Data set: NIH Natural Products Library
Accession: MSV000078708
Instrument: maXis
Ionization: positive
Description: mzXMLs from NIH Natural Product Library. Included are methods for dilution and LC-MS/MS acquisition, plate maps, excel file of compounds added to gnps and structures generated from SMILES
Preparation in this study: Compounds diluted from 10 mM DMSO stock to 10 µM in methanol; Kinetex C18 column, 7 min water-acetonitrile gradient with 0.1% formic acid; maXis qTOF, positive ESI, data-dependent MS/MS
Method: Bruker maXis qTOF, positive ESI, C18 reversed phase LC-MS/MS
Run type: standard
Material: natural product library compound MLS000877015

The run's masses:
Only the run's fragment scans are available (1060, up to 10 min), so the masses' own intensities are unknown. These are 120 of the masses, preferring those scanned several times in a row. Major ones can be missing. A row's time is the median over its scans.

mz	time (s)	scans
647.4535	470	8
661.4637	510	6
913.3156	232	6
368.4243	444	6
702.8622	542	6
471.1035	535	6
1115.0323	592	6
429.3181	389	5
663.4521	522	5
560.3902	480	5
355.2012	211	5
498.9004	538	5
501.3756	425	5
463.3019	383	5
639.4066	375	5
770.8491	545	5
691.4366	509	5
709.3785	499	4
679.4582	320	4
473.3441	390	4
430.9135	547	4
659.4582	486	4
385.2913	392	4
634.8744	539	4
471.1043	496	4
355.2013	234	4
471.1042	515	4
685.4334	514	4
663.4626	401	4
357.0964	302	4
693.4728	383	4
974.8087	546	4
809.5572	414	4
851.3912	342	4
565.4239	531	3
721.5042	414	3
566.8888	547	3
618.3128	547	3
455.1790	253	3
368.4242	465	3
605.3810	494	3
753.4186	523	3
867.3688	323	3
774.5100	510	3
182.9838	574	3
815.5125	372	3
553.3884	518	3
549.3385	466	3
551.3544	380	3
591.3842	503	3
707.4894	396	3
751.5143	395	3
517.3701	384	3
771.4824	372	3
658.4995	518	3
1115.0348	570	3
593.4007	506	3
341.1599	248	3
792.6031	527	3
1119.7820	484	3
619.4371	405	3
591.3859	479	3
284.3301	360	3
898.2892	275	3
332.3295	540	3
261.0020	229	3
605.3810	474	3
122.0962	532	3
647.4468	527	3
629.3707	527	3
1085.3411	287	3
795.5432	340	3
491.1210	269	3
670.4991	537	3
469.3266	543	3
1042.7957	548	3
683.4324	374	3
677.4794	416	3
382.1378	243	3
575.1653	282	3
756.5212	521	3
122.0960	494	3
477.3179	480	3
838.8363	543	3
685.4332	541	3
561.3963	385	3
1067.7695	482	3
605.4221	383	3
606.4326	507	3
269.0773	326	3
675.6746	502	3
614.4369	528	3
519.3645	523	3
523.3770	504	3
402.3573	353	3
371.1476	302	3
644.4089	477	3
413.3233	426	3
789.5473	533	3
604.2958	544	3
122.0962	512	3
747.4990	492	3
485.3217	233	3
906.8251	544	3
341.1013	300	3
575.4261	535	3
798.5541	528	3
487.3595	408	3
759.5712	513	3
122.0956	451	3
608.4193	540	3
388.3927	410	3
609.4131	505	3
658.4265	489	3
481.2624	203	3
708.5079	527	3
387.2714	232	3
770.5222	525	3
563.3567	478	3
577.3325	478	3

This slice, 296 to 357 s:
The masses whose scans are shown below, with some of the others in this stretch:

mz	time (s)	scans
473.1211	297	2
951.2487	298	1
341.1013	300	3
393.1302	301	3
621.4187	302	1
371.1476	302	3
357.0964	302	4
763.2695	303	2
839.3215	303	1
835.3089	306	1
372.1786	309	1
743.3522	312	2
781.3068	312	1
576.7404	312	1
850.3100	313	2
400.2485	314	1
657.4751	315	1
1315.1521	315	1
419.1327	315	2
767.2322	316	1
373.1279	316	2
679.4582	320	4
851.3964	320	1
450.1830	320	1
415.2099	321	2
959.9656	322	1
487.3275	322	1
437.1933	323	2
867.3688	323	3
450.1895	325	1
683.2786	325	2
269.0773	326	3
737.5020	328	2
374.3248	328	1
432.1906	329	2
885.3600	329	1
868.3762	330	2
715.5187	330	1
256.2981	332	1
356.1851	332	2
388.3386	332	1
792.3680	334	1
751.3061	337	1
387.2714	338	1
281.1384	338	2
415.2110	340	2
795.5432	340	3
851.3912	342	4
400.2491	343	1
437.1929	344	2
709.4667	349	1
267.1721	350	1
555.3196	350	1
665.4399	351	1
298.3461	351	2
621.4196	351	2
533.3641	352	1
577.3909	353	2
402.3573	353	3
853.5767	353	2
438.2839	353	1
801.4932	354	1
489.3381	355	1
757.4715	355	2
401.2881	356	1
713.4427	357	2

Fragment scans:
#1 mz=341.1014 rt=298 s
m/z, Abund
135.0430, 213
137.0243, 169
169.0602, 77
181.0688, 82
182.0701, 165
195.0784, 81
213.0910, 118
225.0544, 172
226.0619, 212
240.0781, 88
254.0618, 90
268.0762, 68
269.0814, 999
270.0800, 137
C19H17O6+; most likely C19H16O6 as [M+H]+. No structure assigned. Estimated probability 0.84. Class: Isoflavonoids.
Structure candidates for C19H16O6 [M+H]+, most likely first:
  2-[4-(4-methoxyphenyl)-2-oxochromen-7-yl]oxypropanoic acid, COc1ccc(-c2cc(=O)oc3cc(OC(C)C(=O)O)ccc23)cc1: 0.44
  something else: 0.56
Peaks:
  135.0430: C8H7O2+
  137.0243: C7H5O3+
  213.0910: C14H13O2+
  225.0544: C14H9O3+
  269.0814: C16H13O4+

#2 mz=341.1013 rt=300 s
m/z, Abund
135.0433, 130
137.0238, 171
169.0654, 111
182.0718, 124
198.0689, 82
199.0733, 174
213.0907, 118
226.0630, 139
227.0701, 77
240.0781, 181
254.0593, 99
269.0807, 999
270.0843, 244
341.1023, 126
C19H17O6+; most likely C19H16O6 as [M+H]+. No structure assigned. Estimated probability 0.87. Class: Isoflavonoids.
Structure candidates for C19H16O6 [M+H]+, most likely first:
  2-[4-(4-methoxyphenyl)-2-oxochromen-7-yl]oxypropanoic acid, COc1ccc(-c2cc(=O)oc3cc(OC(C)C(=O)O)ccc23)cc1: 0.38
  something else: 0.62
Peaks:
  135.0433: C8H7O2+
  137.0238: C7H5O3+
  169.0654: C12H9O+
  213.0907: C14H13O2+
  227.0701: C14H11O3+
  269.0807: C16H13O4+
  341.1023: C19H17O6+ precursor

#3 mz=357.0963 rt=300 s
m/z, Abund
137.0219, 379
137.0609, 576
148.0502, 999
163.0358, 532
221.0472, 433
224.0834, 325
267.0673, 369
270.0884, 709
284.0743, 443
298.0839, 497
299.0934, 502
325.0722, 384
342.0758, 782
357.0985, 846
C19H17O7+; most likely C19H16O7 as [M+H]+. No structure assigned.

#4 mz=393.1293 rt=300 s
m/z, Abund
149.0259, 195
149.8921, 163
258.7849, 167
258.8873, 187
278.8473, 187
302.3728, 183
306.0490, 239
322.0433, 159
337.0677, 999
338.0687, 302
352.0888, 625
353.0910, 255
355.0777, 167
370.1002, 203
Tentative composition C21H22NaO6+. Another ion of the same compound would help confirm this. Much of the strong signal is not assigned to this ion.

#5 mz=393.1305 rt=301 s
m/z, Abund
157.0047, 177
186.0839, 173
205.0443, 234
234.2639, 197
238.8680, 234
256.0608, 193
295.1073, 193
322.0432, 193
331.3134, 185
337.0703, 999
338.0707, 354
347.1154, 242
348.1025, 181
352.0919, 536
Tentative composition C21H22NaO6+. Much of the strong signal is not assigned to this ion.

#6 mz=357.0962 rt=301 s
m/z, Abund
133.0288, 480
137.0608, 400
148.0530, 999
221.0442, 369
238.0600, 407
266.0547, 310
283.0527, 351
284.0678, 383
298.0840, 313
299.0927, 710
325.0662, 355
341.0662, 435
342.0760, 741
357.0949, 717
C19H17O7+; most likely C19H16O7 as [M+H]+. No structure assigned. Estimated probability 0.83.
Structure candidates for C19H16O7 [M+H]+, most likely first:
  COc1ccc(C=C2Oc3cc(OCC(=O)O)ccc3C2=O)c(OC)c1: 0.14
  COc1ccc(OC)c(C=C2Oc3cc(OCC(=O)O)ccc3C2=O)c1: 0.04
  something else: 0.82
Peaks:
  133.0288: C8H5O2+
  137.0608: C8H9O2+
  221.0442: C11H9O5+
  299.0927: C17H15O5+
  341.0662: C18H13O7+
  357.0949: C19H17O7+ precursor

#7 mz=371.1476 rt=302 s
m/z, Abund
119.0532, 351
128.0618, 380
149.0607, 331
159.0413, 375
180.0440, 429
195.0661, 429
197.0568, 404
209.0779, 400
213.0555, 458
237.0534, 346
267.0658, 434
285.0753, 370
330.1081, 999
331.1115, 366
Tentative composition C21H23O6+. Estimated probability 0.86.
Peaks:
  149.0607: C9H9O2+
  195.0661: C10H11O4+
  213.0555: C13H9O3+
  237.0534: C15H9O3+
  267.0658: C16H11O4+
  285.0753: C16H13O5+

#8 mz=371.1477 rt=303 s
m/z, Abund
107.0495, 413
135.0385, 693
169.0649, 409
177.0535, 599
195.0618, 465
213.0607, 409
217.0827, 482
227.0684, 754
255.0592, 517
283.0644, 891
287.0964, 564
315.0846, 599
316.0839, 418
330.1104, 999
Tentative composition C21H23O6+. Much of the strong signal is not assigned to this ion.

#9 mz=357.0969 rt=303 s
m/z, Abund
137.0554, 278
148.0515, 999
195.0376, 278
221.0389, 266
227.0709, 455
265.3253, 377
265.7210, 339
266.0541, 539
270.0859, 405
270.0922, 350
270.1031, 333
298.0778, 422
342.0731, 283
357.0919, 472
The ion is C19H17O7+. A better scan would help confirm this. Much of the strong signal is not assigned to this ion.

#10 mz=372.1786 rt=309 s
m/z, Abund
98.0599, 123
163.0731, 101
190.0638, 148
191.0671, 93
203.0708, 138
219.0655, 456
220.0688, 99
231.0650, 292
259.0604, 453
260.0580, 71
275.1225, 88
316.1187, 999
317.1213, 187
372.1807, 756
The ion is C21H26NO5+. Estimated probability 0.94. Class: Coumarins and derivatives.
Peaks:
  98.0599: C5H8NO+
  190.0638: C14H8N+
  203.0708: C12H11O3+
  219.0655: C12H11O4+
  231.0650: C13H11O4+
  259.0604: C14H11O5+
  260.0580: C13H10NO5+
  316.1187: C17H18NO5+
  372.1807: C21H26NO5+ precursor

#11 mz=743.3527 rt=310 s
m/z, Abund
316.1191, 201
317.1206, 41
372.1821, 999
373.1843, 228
Tentatively CCc1cc(=O)oc2c3c(cc(OCC(=O)NC4CC4)c12)OC(C)(C)CC3 or a related isomer (C21H25NO5, [2M+H]+). Another ion of the same compound would help confirm this. Estimated probability 0.52.
Peaks:
  316.1191: C17H18NO5+
  372.1821: C21H26NO5+

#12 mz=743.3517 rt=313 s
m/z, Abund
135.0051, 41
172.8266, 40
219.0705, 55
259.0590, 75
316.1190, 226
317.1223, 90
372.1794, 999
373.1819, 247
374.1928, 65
Tentative composition C42H51N2O10+. Another ion of the same compound would help confirm this. Estimated probability 0.58.
Peaks:
  135.0051: C2H3N2O5+
  316.1190: C17H18NO5+

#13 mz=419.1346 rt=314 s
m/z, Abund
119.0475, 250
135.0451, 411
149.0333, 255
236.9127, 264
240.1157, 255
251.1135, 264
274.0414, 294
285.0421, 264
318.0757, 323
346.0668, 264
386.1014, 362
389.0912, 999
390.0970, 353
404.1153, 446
C21H23O9+; most likely C21H22O9 as [M+H]+. No structure assigned.

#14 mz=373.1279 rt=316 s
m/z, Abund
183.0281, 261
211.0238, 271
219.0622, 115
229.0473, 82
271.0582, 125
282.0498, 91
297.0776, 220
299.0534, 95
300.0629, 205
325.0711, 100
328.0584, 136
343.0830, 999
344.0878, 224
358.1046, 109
C20H21O7+; most likely C20H20O7 as [M+H]+. No structure assigned. Estimated probability 0.72.
Peaks:
  183.0281: C8H7O5+
  211.0238: C9H7O6+
  271.0582: C15H11O5+
  297.0776: C17H13O5+
  299.0534: C16H11O6+
  325.0711: C18H13O6+
  343.0830: C18H15O7+

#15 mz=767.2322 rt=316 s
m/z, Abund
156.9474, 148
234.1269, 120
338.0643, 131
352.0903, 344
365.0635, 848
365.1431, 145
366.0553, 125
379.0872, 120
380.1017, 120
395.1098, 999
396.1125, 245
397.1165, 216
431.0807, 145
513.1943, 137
Elutes with scan 14, and the two masses fit one molecule, C20H20O7, as [M+H]+ there and [2M+Na]+ here. So this ion is probably C40H40NaO14+.

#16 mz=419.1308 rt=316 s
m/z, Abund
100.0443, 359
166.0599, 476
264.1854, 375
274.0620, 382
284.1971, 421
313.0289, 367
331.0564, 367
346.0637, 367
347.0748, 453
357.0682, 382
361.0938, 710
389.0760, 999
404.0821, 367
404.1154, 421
Tentative composition C21H23O9+. A better scan would help confirm this. Much of the strong signal is not assigned to this ion.

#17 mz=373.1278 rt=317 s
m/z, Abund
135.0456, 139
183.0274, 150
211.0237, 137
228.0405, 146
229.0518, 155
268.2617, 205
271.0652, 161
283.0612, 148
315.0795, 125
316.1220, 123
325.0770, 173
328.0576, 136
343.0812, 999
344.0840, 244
Tentatively Tangeritin, COc1ccc(-c2cc(=O)c3c(OC)c(OC)c(OC)c(OC)c3o2)cc1 or a related isomer (C20H20O7, [M+H]+). Estimated probability 0.55. Class: Flavonoids.
Structure candidates for C20H20O7 [M+H]+, most likely first:
  Tangeritin, COc1ccc(-c2cc(=O)c3c(OC)c(OC)c(OC)c(OC)c3o2)cc1: 0.11
  Auranetin, COc1ccc(-c2oc3c(OC)c(OC)c(OC)cc3c(=O)c2OC)cc1: 0.06
  3,5,6,7,8-Pentamethoxyflavone, COc1c(OC)c(OC)c2c(=O)c(OC)c(-c3ccccc3)oc2c1OC: 0.03
  something else: 0.80
Peaks:
  135.0456: C8H7O2+
  183.0274: C8H7O5+
  211.0237: C9H7O6+
  229.0518: C13H9O4+
  283.0612: C16H11O5+
  343.0812: C18H15O7+

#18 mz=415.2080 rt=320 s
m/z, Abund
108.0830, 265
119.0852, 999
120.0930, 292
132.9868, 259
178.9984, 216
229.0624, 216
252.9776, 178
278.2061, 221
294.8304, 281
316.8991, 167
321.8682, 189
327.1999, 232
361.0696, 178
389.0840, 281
The ion is C22H32NaO6+. A better scan would help confirm this.

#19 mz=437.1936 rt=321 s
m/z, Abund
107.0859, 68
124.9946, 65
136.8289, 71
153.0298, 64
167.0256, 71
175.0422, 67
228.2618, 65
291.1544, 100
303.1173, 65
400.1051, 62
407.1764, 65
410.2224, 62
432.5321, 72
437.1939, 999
Tentative composition C24H30NaO6+. A better scan would help confirm this.

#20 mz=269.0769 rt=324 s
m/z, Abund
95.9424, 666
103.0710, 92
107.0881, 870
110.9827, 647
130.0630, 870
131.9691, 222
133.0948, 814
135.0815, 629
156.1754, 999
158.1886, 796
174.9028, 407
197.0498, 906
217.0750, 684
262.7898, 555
Tentative composition C16H13O4+. A better scan would help confirm this. Much of the strong signal is not assigned to this ion.

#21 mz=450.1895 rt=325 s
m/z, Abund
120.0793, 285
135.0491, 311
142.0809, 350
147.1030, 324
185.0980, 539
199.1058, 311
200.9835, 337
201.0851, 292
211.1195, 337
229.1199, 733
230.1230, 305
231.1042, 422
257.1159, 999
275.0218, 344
[M+H]+ of C26H27NO6, probably Cc1c(OC(C)C(=O)NC(Cc2ccccc2)C(=O)O)ccc2c3c(c(=O)oc12)CCCC3.

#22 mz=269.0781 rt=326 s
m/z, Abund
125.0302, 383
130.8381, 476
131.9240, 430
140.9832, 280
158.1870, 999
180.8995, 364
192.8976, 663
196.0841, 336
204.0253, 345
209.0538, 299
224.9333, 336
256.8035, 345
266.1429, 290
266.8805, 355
Tentative composition C16H13O4+. A better scan would help confirm this. Much of the strong signal is not assigned to this ion.

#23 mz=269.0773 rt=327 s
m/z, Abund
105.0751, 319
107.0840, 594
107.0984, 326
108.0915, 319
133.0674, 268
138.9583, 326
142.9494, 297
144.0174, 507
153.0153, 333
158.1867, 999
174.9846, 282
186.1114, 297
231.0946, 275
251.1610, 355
Tentative composition C16H13O4+. A better scan would help confirm this. Much of the strong signal is not assigned to this ion.

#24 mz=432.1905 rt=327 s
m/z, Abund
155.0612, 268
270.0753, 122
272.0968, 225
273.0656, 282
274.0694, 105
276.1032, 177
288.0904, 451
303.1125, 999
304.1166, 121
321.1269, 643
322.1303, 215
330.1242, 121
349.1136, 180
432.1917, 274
C25H26N3O4+; most likely C25H25N3O4 as [M+H]+. No structure assigned. Estimated probability 0.95.
Structure candidates for C25H25N3O4 [M+H]+, most likely first:
  COc1ccc(OC)c(-c2nc(C(=O)NCC3CCCO3)cc3c2[nH]c2ccccc23)c1: 0.22
  COc1ccc(-c2nc(C(=O)NCC3CCCO3)cc3c2[nH]c2ccccc23)c(OC)c1: 0.19
  something else: 0.59
Peaks:
  155.0612: C10H7N2+
  270.0753: C15H12NO4+
  273.0656: C17H9N2O2+
  276.1032: C18H14NO2+
  303.1125: C19H15N2O2+
  330.1242: C20H16N3O2+
  432.1917: C25H26N3O4+ precursor

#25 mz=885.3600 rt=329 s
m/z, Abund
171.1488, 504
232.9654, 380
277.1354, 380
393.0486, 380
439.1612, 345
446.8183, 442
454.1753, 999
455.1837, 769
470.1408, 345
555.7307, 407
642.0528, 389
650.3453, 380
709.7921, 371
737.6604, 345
Appears at about the same time as scan 24, and together they fit one molecule, C25H25N3O4, as [M+H]+ there and [2M+Na]+ here. [2M+Na]+ of C25H25N3O4; best candidate, uncertain: COc1ccc(OC)c(-c2nc(C(=O)NCC3CCCO3)cc3c2[nH]c2ccccc23)c1. Estimated probability 0.55. Class: Harmala alkaloids. Another ion of the same compound would help confirm this.
Peaks:
  171.1488: C9H19N2O+

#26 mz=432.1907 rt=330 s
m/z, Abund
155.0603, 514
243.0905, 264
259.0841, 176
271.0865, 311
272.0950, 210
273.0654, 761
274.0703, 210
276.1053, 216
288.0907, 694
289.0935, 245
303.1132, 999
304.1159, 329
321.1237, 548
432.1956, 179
Elutes with scan 25, and the two masses fit one molecule, C25H25N3O4, as [2M+Na]+ there and [M+H]+ here. Level 3: C25H25N3O4 | [M+H]+ | COc1ccc(OC)c(-c2nc(C(=O)NCC3CCCO3)cc3c2[nH]c2ccccc23)c1 or isomer.
Peaks:
  155.0603: C10H7N2+
  243.0905: C17H11N2+
  271.0865: C18H11N2O+
  273.0654: C17H9N2O2+
  276.1053: C18H14NO2+
  303.1132: C19H15N2O2+
  321.1237: C19H17N2O3+
  432.1956: C25H26N3O4+ precursor

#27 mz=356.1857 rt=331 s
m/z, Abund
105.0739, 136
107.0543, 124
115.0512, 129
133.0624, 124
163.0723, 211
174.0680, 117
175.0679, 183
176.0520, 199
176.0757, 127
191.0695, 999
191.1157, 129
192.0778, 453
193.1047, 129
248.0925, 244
The ion is C21H26NO4+. Estimated probability 0.98.
Peaks:
  191.0695: C11H11O3+
  248.0925: C13H14NO4+

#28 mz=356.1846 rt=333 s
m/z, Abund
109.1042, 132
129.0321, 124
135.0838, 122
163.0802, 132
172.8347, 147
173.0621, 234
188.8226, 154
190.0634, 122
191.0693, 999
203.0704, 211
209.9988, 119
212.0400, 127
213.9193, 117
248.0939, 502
The ion is C21H26NO4+. Estimated probability 0.98.
Peaks:
  129.0321: C9H5O+
  173.0621: C11H9O2+
  191.0693: C11H11O3+
  203.0704: C12H11O3+
  248.0939: C13H14NO4+

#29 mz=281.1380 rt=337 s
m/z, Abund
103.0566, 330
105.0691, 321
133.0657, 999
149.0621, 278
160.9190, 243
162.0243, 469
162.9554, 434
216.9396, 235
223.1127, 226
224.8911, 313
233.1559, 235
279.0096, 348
Tentative composition C15H21O5+. A better scan would help confirm this. Much of the strong signal is not assigned to this ion.

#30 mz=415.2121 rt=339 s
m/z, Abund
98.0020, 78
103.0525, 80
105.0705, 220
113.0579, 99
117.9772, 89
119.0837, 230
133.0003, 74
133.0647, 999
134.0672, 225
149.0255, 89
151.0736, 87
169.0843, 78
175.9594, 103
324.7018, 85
Tentative composition C24H31O6+. A better scan would help confirm this. Estimated probability 0.85.
Structure candidates, most likely first:
  Schizandrin, COc1cc2c(c(OC)c1OC)-c1c(cc(OC)c(OC)c1OC)CC(C)(O)C(C)C2 as [M+H-H2O]+: 0.06
  CCc1ccc(C2OC3COC(c4ccc(CC)cc4)OC3C(C(O)CO)O2)cc1 as [M+H]+: 0.04
  Dimethyldibenzylidene sorbitol, Cc1ccc(C2OC3COC(c4ccc(C)c(C)c4)OC3C(C(O)CO)O2)cc1C as [M+H]+: 0.04
  something else: 0.86
Peaks:
  105.0705: C8H9+
  133.0647: C9H9O+
  149.0255: C8H5O3+

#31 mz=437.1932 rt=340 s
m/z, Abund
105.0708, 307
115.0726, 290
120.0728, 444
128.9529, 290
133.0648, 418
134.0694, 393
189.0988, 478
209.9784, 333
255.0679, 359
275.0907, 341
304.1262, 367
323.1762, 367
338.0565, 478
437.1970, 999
Tentative composition C24H30NaO6+. Another ion of the same compound would help confirm this.

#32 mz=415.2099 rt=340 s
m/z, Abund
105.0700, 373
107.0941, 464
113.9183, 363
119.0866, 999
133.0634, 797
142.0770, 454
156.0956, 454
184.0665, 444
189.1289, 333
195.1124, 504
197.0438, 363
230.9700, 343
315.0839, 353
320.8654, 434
Tentative composition C24H31O6+. A better scan would help confirm this. Estimated probability 0.85.
Structure candidates, most likely first:
  Schizandrin, COc1cc2c(c(OC)c1OC)-c1c(cc(OC)c(OC)c1OC)CC(C)(O)C(C)C2 as [M+H-H2O]+: 0.06
  CCc1ccc(C2OC3COC(c4ccc(CC)cc4)OC3C(C(O)CO)O2)cc1 as [M+H]+: 0.04
  Dimethyldibenzylidene sorbitol, Cc1ccc(C2OC3COC(c4ccc(C)c(C)c4)OC3C(C(O)CO)O2)cc1C as [M+H]+: 0.04
  something else: 0.86
Peaks:
  105.0700: C8H9+
  119.0866: C9H11+
  133.0634: C9H9O+
  189.1289: C13H17O+
  197.0438: C9H9O5+
  315.0839: C17H15O6+

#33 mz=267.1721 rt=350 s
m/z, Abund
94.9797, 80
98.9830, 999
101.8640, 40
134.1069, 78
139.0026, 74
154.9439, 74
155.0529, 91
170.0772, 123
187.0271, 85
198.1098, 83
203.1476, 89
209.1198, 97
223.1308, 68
The ion is C12H28O4P+. Estimated probability 0.94.
Structure candidates for C12H27O4P [M+H]+, most likely first:
  Tributyl phosphate, CCCCOP(=O)(OCCCC)OCCCC: 0.25
  something else: 0.75
Peaks:
  98.9830: H4O4P+

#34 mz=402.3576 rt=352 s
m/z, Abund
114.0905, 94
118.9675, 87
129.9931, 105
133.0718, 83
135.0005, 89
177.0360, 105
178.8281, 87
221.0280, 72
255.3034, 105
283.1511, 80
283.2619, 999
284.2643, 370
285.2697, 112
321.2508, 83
Tentative composition C23H48NO4+. Estimated probability 0.61.
Peaks:
  114.0905: C6H12NO+
  255.3034: C18H39+
  283.2619: C18H35O2+

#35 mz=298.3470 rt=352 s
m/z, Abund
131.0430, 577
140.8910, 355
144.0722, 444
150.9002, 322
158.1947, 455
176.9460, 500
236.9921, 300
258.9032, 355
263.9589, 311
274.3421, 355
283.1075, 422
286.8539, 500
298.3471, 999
Tentative composition C20H44N+. A better scan would help confirm this. Much of the strong signal is not assigned to this ion.

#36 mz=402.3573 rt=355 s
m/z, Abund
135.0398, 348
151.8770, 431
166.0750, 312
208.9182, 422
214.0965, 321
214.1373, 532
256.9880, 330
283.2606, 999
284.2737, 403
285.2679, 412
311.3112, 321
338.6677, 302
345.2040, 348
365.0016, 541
Tentative composition C23H48NO4+. A better scan would help confirm this. Much of the strong signal is not assigned to this ion.

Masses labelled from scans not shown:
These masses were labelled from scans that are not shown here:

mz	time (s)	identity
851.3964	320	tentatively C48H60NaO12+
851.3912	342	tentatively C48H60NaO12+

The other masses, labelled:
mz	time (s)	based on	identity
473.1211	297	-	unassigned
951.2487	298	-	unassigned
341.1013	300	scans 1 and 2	probably C19H16O6 [M+H]+
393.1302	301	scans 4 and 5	tentatively C21H22NaO6+ (the spectrum may be mixed)
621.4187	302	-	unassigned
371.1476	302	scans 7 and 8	tentatively C21H23O6+
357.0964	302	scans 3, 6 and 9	probably C19H16O7 [M+H]+
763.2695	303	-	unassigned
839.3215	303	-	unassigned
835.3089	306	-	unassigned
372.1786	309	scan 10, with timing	probably [M+H]+ of the molecule that gives 743.3522 (C21H25NO5)
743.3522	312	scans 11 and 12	tentatively CCc1cc(=O)oc2c3c(cc(OCC(=O)NC4CC4)c12)OC(C)(C)CC3 or an isomer, C21H25NO5 [2M+H]+
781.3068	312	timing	probably [2M+K]+ of the molecule that gives 743.3522 (C21H25NO5)
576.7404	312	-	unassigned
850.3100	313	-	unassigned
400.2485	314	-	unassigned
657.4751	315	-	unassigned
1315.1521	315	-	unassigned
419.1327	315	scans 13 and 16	probably C21H22O9 [M+H]+
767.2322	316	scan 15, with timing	probably [2M+Na]+ of the molecule that gives 373.1279 (tentatively Tangeritin or an isomer)
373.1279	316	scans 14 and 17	tentatively Tangeritin or an isomer, C20H20O7 [M+H]+
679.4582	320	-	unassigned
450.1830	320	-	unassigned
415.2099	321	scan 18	probably C22H32NaO6+
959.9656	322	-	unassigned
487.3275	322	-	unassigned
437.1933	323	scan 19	tentatively C24H30NaO6+
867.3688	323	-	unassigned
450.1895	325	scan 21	likely Cc1c(OC(C)C(=O)NC(Cc2ccccc2)C(=O)O)ccc2c3c(c(=O)oc12)CCCC3, C26H27NO6 [M+H]+
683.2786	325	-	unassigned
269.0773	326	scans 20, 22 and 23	tentatively C16H13O4+ (the spectrum may be mixed)
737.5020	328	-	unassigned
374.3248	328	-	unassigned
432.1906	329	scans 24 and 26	tentatively COc1ccc(OC)c(-c2nc(C(=O)NCC3CCCO3)cc3c2[nH]c2ccccc23)c1 or an isomer, C25H25N3O4 [M+H]+
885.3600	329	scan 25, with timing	probably [2M+Na]+ of the molecule that gives 432.1906 (C25H25N3O4)
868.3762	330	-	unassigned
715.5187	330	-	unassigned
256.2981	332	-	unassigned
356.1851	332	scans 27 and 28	C21H26NO4+
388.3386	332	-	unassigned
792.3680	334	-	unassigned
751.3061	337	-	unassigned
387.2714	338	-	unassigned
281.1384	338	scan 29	tentatively C15H21O5+ (the spectrum may be mixed)
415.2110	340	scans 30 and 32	tentatively C24H31O6+
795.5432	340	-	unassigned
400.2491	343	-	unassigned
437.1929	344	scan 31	tentatively C24H30NaO6+
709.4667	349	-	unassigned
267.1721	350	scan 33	C12H28O4P+
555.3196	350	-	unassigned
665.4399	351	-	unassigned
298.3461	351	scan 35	tentatively C20H44N+ (the spectrum may be mixed)
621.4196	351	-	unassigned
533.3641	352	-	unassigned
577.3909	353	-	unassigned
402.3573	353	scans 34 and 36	tentatively C23H48NO4+
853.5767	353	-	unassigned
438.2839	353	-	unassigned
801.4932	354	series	likely an ethoxylated polymer, in a series 44.026 Da apart in neutral mass
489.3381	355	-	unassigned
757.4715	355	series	likely an ethoxylated polymer, in a series 44.026 Da apart in neutral mass
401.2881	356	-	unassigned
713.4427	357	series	likely an ethoxylated polymer, in a series 44.026 Da apart in neutral mass

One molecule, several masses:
- At 312 s, 3 masses probably come from one molecule, tentatively CCc1cc(=O)oc2c3c(cc(OCC(=O)NC4CC4)c12)OC(C)(C)CC3 or an isomer (C21H25NO5): 743.3522 [2M+H]+, 372.1786 [M+H]+ and 781.3068 [2M+K]+.
- At 316 s, 2 masses probably come from one molecule, tentatively Tangeritin or an isomer (C20H20O7): 373.1279 [M+H]+ and 767.2322 [2M+Na]+.
- At 329 s, 2 masses probably come from one molecule, tentatively COc1ccc(OC)c(-c2nc(C(=O)NCC3CCCO3)cc3c2[nH]c2ccccc23)c1 or an isomer (C25H25N3O4): 432.1906 [M+H]+ and 885.3600 [2M+Na]+.